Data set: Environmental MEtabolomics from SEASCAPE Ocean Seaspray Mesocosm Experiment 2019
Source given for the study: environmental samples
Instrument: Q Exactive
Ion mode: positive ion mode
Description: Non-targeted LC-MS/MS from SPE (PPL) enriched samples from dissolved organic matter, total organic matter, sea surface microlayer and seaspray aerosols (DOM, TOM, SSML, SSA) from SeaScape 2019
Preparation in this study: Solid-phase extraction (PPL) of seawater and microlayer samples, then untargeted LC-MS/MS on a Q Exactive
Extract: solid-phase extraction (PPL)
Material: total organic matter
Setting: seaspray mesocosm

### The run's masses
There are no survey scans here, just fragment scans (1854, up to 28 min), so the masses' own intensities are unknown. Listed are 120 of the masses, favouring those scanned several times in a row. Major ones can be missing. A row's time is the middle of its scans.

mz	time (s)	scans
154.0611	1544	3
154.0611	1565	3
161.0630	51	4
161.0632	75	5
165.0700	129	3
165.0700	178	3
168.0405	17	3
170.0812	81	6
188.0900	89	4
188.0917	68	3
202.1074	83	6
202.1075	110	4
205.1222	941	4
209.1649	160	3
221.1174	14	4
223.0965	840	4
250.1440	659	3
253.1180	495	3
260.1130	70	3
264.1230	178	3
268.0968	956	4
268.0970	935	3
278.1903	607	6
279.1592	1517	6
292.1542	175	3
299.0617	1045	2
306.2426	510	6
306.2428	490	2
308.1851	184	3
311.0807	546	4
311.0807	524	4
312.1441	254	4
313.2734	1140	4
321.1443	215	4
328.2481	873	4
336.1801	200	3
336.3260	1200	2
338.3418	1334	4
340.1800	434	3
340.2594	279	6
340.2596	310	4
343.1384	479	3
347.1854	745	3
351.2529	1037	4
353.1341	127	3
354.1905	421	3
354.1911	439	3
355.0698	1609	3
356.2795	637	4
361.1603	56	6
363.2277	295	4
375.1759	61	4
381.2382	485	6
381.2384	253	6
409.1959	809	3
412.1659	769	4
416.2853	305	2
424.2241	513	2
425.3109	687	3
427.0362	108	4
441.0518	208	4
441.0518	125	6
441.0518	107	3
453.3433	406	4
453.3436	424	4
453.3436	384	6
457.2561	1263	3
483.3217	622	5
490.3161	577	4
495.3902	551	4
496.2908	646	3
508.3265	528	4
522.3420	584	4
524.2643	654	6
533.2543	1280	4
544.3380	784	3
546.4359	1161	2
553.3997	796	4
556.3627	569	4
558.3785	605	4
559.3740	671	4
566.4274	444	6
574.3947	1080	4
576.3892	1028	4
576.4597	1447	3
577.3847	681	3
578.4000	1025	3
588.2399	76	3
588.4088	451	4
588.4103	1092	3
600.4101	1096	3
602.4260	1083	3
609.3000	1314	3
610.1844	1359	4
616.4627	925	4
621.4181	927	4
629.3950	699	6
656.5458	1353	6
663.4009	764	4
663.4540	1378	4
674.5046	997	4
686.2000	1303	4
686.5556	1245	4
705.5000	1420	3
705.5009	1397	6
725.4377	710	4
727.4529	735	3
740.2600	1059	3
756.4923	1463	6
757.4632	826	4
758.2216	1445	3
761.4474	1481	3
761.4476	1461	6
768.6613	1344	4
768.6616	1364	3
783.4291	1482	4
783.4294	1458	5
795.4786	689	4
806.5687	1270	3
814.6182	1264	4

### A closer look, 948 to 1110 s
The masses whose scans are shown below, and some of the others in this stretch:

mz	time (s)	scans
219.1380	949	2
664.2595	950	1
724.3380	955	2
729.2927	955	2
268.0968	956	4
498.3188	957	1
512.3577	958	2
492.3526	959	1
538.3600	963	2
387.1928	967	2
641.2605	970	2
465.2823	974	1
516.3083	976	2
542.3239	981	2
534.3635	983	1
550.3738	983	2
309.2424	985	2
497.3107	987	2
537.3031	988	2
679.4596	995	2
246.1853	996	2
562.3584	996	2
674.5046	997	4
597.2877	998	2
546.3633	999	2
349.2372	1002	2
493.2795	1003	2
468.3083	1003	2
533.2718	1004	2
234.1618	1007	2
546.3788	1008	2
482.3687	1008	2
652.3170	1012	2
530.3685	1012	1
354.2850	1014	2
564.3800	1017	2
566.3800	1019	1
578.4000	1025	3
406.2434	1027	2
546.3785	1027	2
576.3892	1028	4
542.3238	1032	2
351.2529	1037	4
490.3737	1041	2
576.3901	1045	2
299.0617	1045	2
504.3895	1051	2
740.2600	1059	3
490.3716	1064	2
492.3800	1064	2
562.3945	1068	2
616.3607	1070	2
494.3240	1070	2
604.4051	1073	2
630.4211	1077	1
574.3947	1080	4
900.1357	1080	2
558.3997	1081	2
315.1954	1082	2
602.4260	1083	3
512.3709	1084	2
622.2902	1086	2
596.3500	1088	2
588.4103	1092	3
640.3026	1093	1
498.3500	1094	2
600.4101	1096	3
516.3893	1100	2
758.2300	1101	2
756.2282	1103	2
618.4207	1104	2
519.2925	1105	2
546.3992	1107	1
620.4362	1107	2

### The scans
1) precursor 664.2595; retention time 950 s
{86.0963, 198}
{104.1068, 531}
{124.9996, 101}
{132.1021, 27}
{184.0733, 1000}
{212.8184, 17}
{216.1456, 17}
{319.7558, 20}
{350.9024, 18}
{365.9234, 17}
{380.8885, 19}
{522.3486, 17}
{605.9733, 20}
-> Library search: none. No confident formula. Low-mass fragments fit 104.1068 C5H14NO+, 86.0963 C5H12N+. Commonly read as 104.1068 (choline), though other structures fit.

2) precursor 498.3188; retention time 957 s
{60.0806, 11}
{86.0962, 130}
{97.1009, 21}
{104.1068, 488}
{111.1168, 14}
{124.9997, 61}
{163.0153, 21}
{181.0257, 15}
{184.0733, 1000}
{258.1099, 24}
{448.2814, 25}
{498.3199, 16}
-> Fragment formulas: 184.0733 C5H15NO4P+, 104.1068 C5H14NO+, 86.0962 C5H12N+. Tentatively the lipid LPC 15:0;O (C23H48NO8P, [M+H]+).

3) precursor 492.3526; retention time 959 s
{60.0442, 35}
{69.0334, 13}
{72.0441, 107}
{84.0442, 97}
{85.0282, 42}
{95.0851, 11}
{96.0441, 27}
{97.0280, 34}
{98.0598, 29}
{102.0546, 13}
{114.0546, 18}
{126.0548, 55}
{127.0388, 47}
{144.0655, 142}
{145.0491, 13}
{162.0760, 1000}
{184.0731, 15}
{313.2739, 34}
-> Assigned ions: 162.0760 C6H12NO4+, 144.0655 C6H10NO3+, 72.0441 C3H6NO+. C25H50NO8+; most likely C25H49NO8 as [M+H]+. No structure assigned.
Candidates for C25H49NO8 [M+H]+, with the chance of each: CCCCCCCCCCCCCCCC(=O)OCC(O)COC1OC(CO)C(O)C(O)C1N (in silico) 0.19; other 0.81

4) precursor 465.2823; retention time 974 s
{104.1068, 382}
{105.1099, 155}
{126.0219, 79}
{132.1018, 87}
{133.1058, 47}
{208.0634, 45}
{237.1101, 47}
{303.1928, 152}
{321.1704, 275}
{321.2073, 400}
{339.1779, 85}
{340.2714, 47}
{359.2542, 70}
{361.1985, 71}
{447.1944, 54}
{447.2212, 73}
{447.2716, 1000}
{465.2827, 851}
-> The ion is C24H42NaO7+. A better scan would help confirm this.

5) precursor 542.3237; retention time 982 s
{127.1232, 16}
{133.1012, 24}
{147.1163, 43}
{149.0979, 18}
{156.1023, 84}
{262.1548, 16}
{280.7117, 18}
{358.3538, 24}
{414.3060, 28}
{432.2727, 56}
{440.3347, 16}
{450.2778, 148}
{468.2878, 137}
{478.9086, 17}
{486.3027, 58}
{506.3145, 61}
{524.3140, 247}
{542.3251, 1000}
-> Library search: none. No confident formula. Losses from the precursor: H2O to 524.3140. Low-mass fragments fit 147.1163 C11H15+, 133.1012 C10H13+, 127.1232 C7H15N2+.

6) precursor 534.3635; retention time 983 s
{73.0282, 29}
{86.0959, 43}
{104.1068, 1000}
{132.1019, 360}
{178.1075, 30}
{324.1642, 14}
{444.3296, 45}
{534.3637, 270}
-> Assigned product ions: 132.1019 C6H14NO2+, 104.1068 C5H14NO+. Ion formula probably C27H52NO9+.

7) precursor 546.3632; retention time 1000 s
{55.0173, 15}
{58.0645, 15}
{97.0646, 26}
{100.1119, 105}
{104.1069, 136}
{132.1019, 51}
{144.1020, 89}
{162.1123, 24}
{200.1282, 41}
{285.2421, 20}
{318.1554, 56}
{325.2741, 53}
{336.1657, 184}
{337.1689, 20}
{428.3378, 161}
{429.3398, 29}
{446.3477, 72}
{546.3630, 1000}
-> Fragment formulas: 428.3378 C24H46NO5+, 336.1657 C14H26NO8+, 104.1069 C5H14NO+. Ion formula probably C28H52NO9+.

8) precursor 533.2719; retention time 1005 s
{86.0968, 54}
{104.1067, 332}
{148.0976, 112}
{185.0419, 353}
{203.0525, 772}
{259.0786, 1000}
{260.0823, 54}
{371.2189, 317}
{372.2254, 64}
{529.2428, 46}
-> Peaks explained: 259.0786 C9H16NaO7+, 203.0525 C6H12NaO6+. C27H42NaO9+; most likely C27H42O9 as [M+Na]+. No structure assigned.

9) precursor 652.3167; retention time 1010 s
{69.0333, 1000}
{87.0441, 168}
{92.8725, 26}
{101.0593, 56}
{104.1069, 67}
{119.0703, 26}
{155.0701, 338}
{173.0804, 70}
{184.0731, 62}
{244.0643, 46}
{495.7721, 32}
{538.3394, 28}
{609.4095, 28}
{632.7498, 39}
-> Fragment formulas: 155.0701 C8H11O3+, 87.0441 C4H7O2+, 69.0333 C4H5O+. C29H50NO15+; most likely C29H46O15 as [M+NH4]+. No structure assigned.
Candidates for C29H46O15 [M+NH4]+, with the chance of each: COC(=O)CC(C)OC(=O)CC(C)OC(=O)CC(C)OC(=O)CC(C)OC(=O)CC(C)OC(=O)CC(C)OC(=O)CC(C)O (in silico) 0.17; other 0.83

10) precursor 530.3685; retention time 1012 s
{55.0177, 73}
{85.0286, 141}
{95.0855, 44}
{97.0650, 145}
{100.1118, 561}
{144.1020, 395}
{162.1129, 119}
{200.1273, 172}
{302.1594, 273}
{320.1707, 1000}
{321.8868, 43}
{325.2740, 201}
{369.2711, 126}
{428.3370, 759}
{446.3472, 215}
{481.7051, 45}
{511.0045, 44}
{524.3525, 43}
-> Assigned product ions: 428.3370 C24H46NO5+, 320.1707 C14H26NO7+, 100.1118 C6H14N+. Ion formula probably C28H52NO8+.

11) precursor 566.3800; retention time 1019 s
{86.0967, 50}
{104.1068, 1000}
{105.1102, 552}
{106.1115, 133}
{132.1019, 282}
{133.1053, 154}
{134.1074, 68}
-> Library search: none. No confident formula. Low-mass fragments fit 132.1019 C6H14NO2+, 104.1068 C5H14NO+, 86.0967 C5H12N+. Commonly read as 104.1068 (choline), though other structures fit.

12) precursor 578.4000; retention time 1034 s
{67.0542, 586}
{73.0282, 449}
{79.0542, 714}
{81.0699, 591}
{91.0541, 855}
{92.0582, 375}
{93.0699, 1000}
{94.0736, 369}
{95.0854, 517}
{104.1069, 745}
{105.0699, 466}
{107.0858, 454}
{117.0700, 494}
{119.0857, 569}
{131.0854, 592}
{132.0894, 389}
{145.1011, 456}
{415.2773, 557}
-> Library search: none. No confident formula. Low-mass fragments fit 131.0854 C10H11+, 104.1069 C5H14NO+, 93.0699 C7H9+, 91.0541 C7H7+, 79.0542 C6H7+. Commonly read as 104.1069 (choline), 91.0541 (benzyl or tropylium), though other structures fit.

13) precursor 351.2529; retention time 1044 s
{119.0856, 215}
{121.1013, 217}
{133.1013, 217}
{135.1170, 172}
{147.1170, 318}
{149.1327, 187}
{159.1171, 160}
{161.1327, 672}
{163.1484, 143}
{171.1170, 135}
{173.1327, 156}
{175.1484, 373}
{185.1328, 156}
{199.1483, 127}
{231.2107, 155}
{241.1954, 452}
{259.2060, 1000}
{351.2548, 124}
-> Assigned ions: 259.2060 C18H27O+, 241.1954 C18H25+, 161.1327 C12H17+. Probably MG 18:4, C21H34O4, as [M+H]+.

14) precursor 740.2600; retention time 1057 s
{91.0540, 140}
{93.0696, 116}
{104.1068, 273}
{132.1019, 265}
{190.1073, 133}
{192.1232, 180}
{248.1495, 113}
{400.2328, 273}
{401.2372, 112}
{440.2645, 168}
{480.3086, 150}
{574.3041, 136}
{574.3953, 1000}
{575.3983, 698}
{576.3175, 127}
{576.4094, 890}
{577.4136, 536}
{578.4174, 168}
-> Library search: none. No confident formula. Low-mass fragments fit 132.1019 C6H14NO2+, 104.1068 C5H14NO+, 93.0696 C7H9+, 91.0540 C7H7+. Commonly read as 104.1068 (choline), though other structures fit.

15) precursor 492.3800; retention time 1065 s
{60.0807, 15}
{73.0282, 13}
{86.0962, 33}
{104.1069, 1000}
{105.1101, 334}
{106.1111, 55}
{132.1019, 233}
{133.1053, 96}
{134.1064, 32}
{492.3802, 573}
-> [M+H]+ of C26H51NO7; a weak lead is LDGCC 16:0, CCCCCCCCCCCCCCCC(=O)OCC(O)COC(OCC[N+](C)(C)C)C(=O)[O-] or something close to it. What was isolated is the M+2 isotope of that ion.

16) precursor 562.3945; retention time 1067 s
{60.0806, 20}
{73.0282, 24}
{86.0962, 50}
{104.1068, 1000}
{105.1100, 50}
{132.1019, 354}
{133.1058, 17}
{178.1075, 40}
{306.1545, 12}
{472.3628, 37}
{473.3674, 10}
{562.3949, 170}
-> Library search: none. Ranked ion formulas (unconfirmed): C29H56NO9+ 0.83. Low-mass fragments fit 132.1019 C6H14NO2+, 104.1068 C5H14NO+, 86.0962 C5H12N+. Commonly read as 104.1068 (choline), though other structures fit.

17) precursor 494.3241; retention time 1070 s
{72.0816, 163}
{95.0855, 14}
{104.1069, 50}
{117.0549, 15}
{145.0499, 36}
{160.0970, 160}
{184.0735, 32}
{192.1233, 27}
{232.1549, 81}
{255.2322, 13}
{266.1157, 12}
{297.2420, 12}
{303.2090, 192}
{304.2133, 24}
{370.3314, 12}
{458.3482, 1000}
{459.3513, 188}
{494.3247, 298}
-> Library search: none. No confident formula. Losses from the precursor: HCl to 458.3482. Low-mass fragments fit 160.0970 C7H14NO3+.

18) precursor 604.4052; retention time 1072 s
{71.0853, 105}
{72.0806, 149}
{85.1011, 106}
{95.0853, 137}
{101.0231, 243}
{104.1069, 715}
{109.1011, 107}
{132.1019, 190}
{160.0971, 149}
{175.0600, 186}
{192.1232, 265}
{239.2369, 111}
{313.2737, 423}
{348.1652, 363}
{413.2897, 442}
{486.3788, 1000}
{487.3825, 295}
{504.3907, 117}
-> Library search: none. No confident formula. Low-mass fragments fit 160.0971 C7H14NO3+, 132.1019 C6H14NO2+, 104.1069 C5H14NO+, 101.0231 C4H5O3+, 72.0806 C4H10N+. Commonly read as 104.1069 (choline), though other structures fit.

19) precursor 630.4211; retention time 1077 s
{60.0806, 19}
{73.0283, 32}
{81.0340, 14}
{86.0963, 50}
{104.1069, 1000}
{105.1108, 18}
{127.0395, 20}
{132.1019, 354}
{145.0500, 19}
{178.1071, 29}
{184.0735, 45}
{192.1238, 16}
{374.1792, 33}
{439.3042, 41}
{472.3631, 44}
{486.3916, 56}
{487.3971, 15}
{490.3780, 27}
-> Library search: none. No confident formula. Low-mass fragments fit 132.1019 C6H14NO2+, 104.1069 C5H14NO+, 86.0963 C5H12N+. Commonly read as 104.1069 (choline), though other structures fit.

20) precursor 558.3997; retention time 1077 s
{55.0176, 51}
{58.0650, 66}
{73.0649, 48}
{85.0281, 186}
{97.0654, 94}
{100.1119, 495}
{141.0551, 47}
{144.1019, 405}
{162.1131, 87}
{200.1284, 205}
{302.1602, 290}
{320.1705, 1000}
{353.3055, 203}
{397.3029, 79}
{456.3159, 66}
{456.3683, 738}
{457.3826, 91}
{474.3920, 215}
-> Ion formula probably C30H56NO8+.

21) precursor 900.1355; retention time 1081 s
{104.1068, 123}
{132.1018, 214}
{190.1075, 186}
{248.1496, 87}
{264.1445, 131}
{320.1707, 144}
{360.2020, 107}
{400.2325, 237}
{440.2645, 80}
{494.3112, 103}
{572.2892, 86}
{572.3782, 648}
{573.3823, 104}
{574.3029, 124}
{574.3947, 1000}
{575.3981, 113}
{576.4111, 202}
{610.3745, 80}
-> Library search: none. No confident formula. Low-mass fragments fit 132.1018 C6H14NO2+, 104.1068 C5H14NO+.

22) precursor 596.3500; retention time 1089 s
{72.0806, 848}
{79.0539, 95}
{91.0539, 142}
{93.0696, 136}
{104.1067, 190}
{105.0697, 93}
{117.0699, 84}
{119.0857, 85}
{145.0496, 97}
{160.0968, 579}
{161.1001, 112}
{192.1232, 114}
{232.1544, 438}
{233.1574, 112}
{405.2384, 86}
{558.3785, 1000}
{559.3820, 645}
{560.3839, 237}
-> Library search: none. No confident formula. Low-mass fragments fit 160.0968 C7H14NO3+, 104.1067 C5H14NO+, 93.0696 C7H9+, 91.0539 C7H7+, 72.0806 C4H10N+. Commonly read as 104.1067 (choline), though other structures fit.

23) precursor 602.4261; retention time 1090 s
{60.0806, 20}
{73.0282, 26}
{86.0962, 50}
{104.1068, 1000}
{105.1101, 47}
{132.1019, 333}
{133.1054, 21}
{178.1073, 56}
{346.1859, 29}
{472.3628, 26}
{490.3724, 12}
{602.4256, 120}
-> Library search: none. Ranked ion formulas (unconfirmed): C32H60NO9+ 0.77. Low-mass fragments fit 132.1019 C6H14NO2+, 104.1068 C5H14NO+. Commonly read as 104.1068 (choline), though other structures fit.

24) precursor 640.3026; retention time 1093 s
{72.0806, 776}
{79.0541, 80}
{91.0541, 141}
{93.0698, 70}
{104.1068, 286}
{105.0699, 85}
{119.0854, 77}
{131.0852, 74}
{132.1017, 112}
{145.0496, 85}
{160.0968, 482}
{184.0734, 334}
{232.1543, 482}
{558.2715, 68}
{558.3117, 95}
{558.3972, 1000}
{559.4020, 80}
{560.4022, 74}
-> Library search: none. No confident formula. Low-mass fragments fit 160.0968 C7H14NO3+, 132.1017 C6H14NO2+, 104.1068 C5H14NO+, 91.0541 C7H7+, 72.0806 C4H10N+. Commonly read as 104.1068 (choline), though other structures fit.

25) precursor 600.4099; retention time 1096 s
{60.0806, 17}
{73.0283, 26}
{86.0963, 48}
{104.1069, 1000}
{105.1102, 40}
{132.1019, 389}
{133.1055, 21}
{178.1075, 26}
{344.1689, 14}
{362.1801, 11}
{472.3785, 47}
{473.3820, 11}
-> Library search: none. Ranked ion formulas (unconfirmed): C32H58NO9+ 0.71. Low-mass fragments fit 132.1019 C6H14NO2+, 104.1069 C5H14NO+. Commonly read as 104.1069 (choline), though other structures fit.

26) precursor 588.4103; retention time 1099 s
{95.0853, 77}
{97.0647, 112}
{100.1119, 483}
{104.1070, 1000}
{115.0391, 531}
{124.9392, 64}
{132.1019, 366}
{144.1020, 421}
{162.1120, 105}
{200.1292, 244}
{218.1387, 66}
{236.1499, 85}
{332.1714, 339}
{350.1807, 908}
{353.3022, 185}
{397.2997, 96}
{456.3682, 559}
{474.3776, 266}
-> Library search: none. No confident formula. Losses from the precursor: C5H8O4 to 456.3682. Low-mass fragments fit 144.1020 C7H14NO2+, 132.1019 C6H14NO2+, 115.0391 C5H7O3+, 104.1070 C5H14NO+, 100.1119 C6H14N+. Commonly read as 104.1070 (choline), though other structures fit.

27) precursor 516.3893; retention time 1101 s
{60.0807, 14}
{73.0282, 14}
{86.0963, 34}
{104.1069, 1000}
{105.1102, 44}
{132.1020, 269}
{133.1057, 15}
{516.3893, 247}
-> [M+H]+ of C28H53NO7; a weak lead is LDGCC 18:1, CCCCCCCCC=CCCCCCCCC(=O)OCC(O)COC(OCC[N+](C)(C)C)C(=O)[O-] or something close to it.

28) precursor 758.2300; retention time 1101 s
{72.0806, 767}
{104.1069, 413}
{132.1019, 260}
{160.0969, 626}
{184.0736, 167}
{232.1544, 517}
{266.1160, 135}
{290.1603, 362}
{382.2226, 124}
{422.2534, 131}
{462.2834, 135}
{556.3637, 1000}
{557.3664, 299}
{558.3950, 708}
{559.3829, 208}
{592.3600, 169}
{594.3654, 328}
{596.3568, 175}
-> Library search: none. No confident formula. Low-mass fragments fit 160.0969 C7H14NO3+, 132.1019 C6H14NO2+, 104.1069 C5H14NO+, 72.0806 C4H10N+. Commonly read as 104.1069 (choline), though other structures fit.

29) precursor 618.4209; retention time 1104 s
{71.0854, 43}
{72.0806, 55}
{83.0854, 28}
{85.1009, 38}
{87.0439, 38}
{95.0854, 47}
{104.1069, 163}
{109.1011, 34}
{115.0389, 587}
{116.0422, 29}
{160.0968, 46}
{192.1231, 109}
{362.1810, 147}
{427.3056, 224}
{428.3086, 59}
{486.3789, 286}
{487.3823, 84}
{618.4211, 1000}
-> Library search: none. Ranked ion formulas (unconfirmed): C32H60NO10+ 0.69. Under C32H60NO10+: fragment formulas: 486.3789 C27H52NO6+, 115.0389 C5H7O3+. Losses from the precursor: C5H8O4 to 486.3789.

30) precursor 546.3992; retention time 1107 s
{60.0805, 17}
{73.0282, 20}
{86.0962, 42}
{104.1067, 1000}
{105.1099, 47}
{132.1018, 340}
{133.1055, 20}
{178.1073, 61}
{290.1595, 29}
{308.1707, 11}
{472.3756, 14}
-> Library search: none. Ranked ion formulas (unconfirmed): C29H56NO8+ 0.66. Under C29H56NO8+: fragments: 178.1073 C7H16NO4+, 132.1018 C6H14NO2+, 104.1067 C5H14NO+, 86.0962 C5H12N+.

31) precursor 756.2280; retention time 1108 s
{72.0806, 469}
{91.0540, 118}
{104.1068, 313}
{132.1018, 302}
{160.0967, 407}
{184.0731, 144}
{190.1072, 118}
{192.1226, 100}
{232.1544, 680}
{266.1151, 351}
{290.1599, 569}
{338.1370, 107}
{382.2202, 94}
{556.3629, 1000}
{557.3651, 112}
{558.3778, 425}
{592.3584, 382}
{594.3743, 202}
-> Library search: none. No confident formula. Low-mass fragments fit 160.0967 C7H14NO3+, 132.1018 C6H14NO2+, 104.1068 C5H14NO+, 91.0540 C7H7+, 72.0806 C4H10N+. Commonly read as 104.1068 (choline), though other structures fit.

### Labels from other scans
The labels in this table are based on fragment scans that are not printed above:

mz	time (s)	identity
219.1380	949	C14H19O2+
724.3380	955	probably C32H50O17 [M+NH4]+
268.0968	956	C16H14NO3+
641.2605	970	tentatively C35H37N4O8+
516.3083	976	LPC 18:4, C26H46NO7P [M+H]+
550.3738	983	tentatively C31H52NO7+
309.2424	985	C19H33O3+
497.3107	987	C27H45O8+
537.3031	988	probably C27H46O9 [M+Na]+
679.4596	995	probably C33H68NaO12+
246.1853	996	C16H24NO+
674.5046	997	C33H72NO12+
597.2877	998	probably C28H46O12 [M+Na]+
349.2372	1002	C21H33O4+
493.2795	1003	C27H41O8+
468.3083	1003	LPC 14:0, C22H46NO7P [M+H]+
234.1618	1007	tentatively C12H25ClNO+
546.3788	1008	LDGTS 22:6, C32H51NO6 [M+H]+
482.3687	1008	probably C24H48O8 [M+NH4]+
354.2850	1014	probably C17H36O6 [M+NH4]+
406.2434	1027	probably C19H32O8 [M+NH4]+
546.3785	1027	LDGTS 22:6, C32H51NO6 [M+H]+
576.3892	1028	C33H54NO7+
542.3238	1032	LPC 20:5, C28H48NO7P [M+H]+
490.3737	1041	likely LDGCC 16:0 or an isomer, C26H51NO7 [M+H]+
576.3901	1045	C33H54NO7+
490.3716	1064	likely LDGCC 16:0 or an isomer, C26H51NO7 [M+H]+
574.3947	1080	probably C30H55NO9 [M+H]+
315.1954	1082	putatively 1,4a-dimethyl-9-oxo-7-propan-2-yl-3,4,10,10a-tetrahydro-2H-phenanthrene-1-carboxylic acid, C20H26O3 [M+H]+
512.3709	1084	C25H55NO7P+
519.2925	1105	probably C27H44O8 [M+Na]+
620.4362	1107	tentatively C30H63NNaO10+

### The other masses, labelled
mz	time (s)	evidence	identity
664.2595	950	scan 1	not assigned
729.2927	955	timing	probably [M+Na]+ of the molecule that gives 724.3380 (C32H50O17)
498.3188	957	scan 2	tentatively LPC 15:0;O, C23H48NO8P [M+H]+
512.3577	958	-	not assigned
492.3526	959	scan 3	probably C25H49NO8 [M+H]+
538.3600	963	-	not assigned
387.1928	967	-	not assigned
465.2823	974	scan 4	probably C24H42NaO7+
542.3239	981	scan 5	not assigned
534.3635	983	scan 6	tentatively C27H52NO9+
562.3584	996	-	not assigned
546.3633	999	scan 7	tentatively C28H52NO9+
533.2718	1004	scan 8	probably C27H42O9 [M+Na]+
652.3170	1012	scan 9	probably C29H46O15 [M+NH4]+
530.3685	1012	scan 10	tentatively C28H52NO8+
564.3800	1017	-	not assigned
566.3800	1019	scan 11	not assigned
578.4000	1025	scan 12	not assigned
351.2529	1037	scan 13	likely MG 18:4, C21H34O4 [M+H]+
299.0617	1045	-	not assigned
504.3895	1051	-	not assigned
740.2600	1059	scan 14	not assigned
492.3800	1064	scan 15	perhaps an isotope peak of C26H52NO7+
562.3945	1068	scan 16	not assigned
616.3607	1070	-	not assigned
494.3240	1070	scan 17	not assigned
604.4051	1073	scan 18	not assigned
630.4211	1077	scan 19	not assigned
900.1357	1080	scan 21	not assigned
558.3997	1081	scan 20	tentatively C30H56NO8+
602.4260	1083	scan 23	not assigned
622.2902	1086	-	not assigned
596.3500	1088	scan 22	not assigned
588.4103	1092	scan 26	not assigned
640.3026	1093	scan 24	not assigned
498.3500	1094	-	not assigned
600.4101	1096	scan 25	not assigned
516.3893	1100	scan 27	tentatively LDGCC 18:1 or an isomer, C28H53NO7 [M+H]+
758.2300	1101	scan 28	not assigned
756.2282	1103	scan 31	not assigned
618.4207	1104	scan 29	not assigned
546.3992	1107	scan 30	not assigned

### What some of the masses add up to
- At 955 s, 2 masses probably come from one molecule, C32H50O17: 724.3380 [M+NH4]+ and 729.2927 [M+Na]+.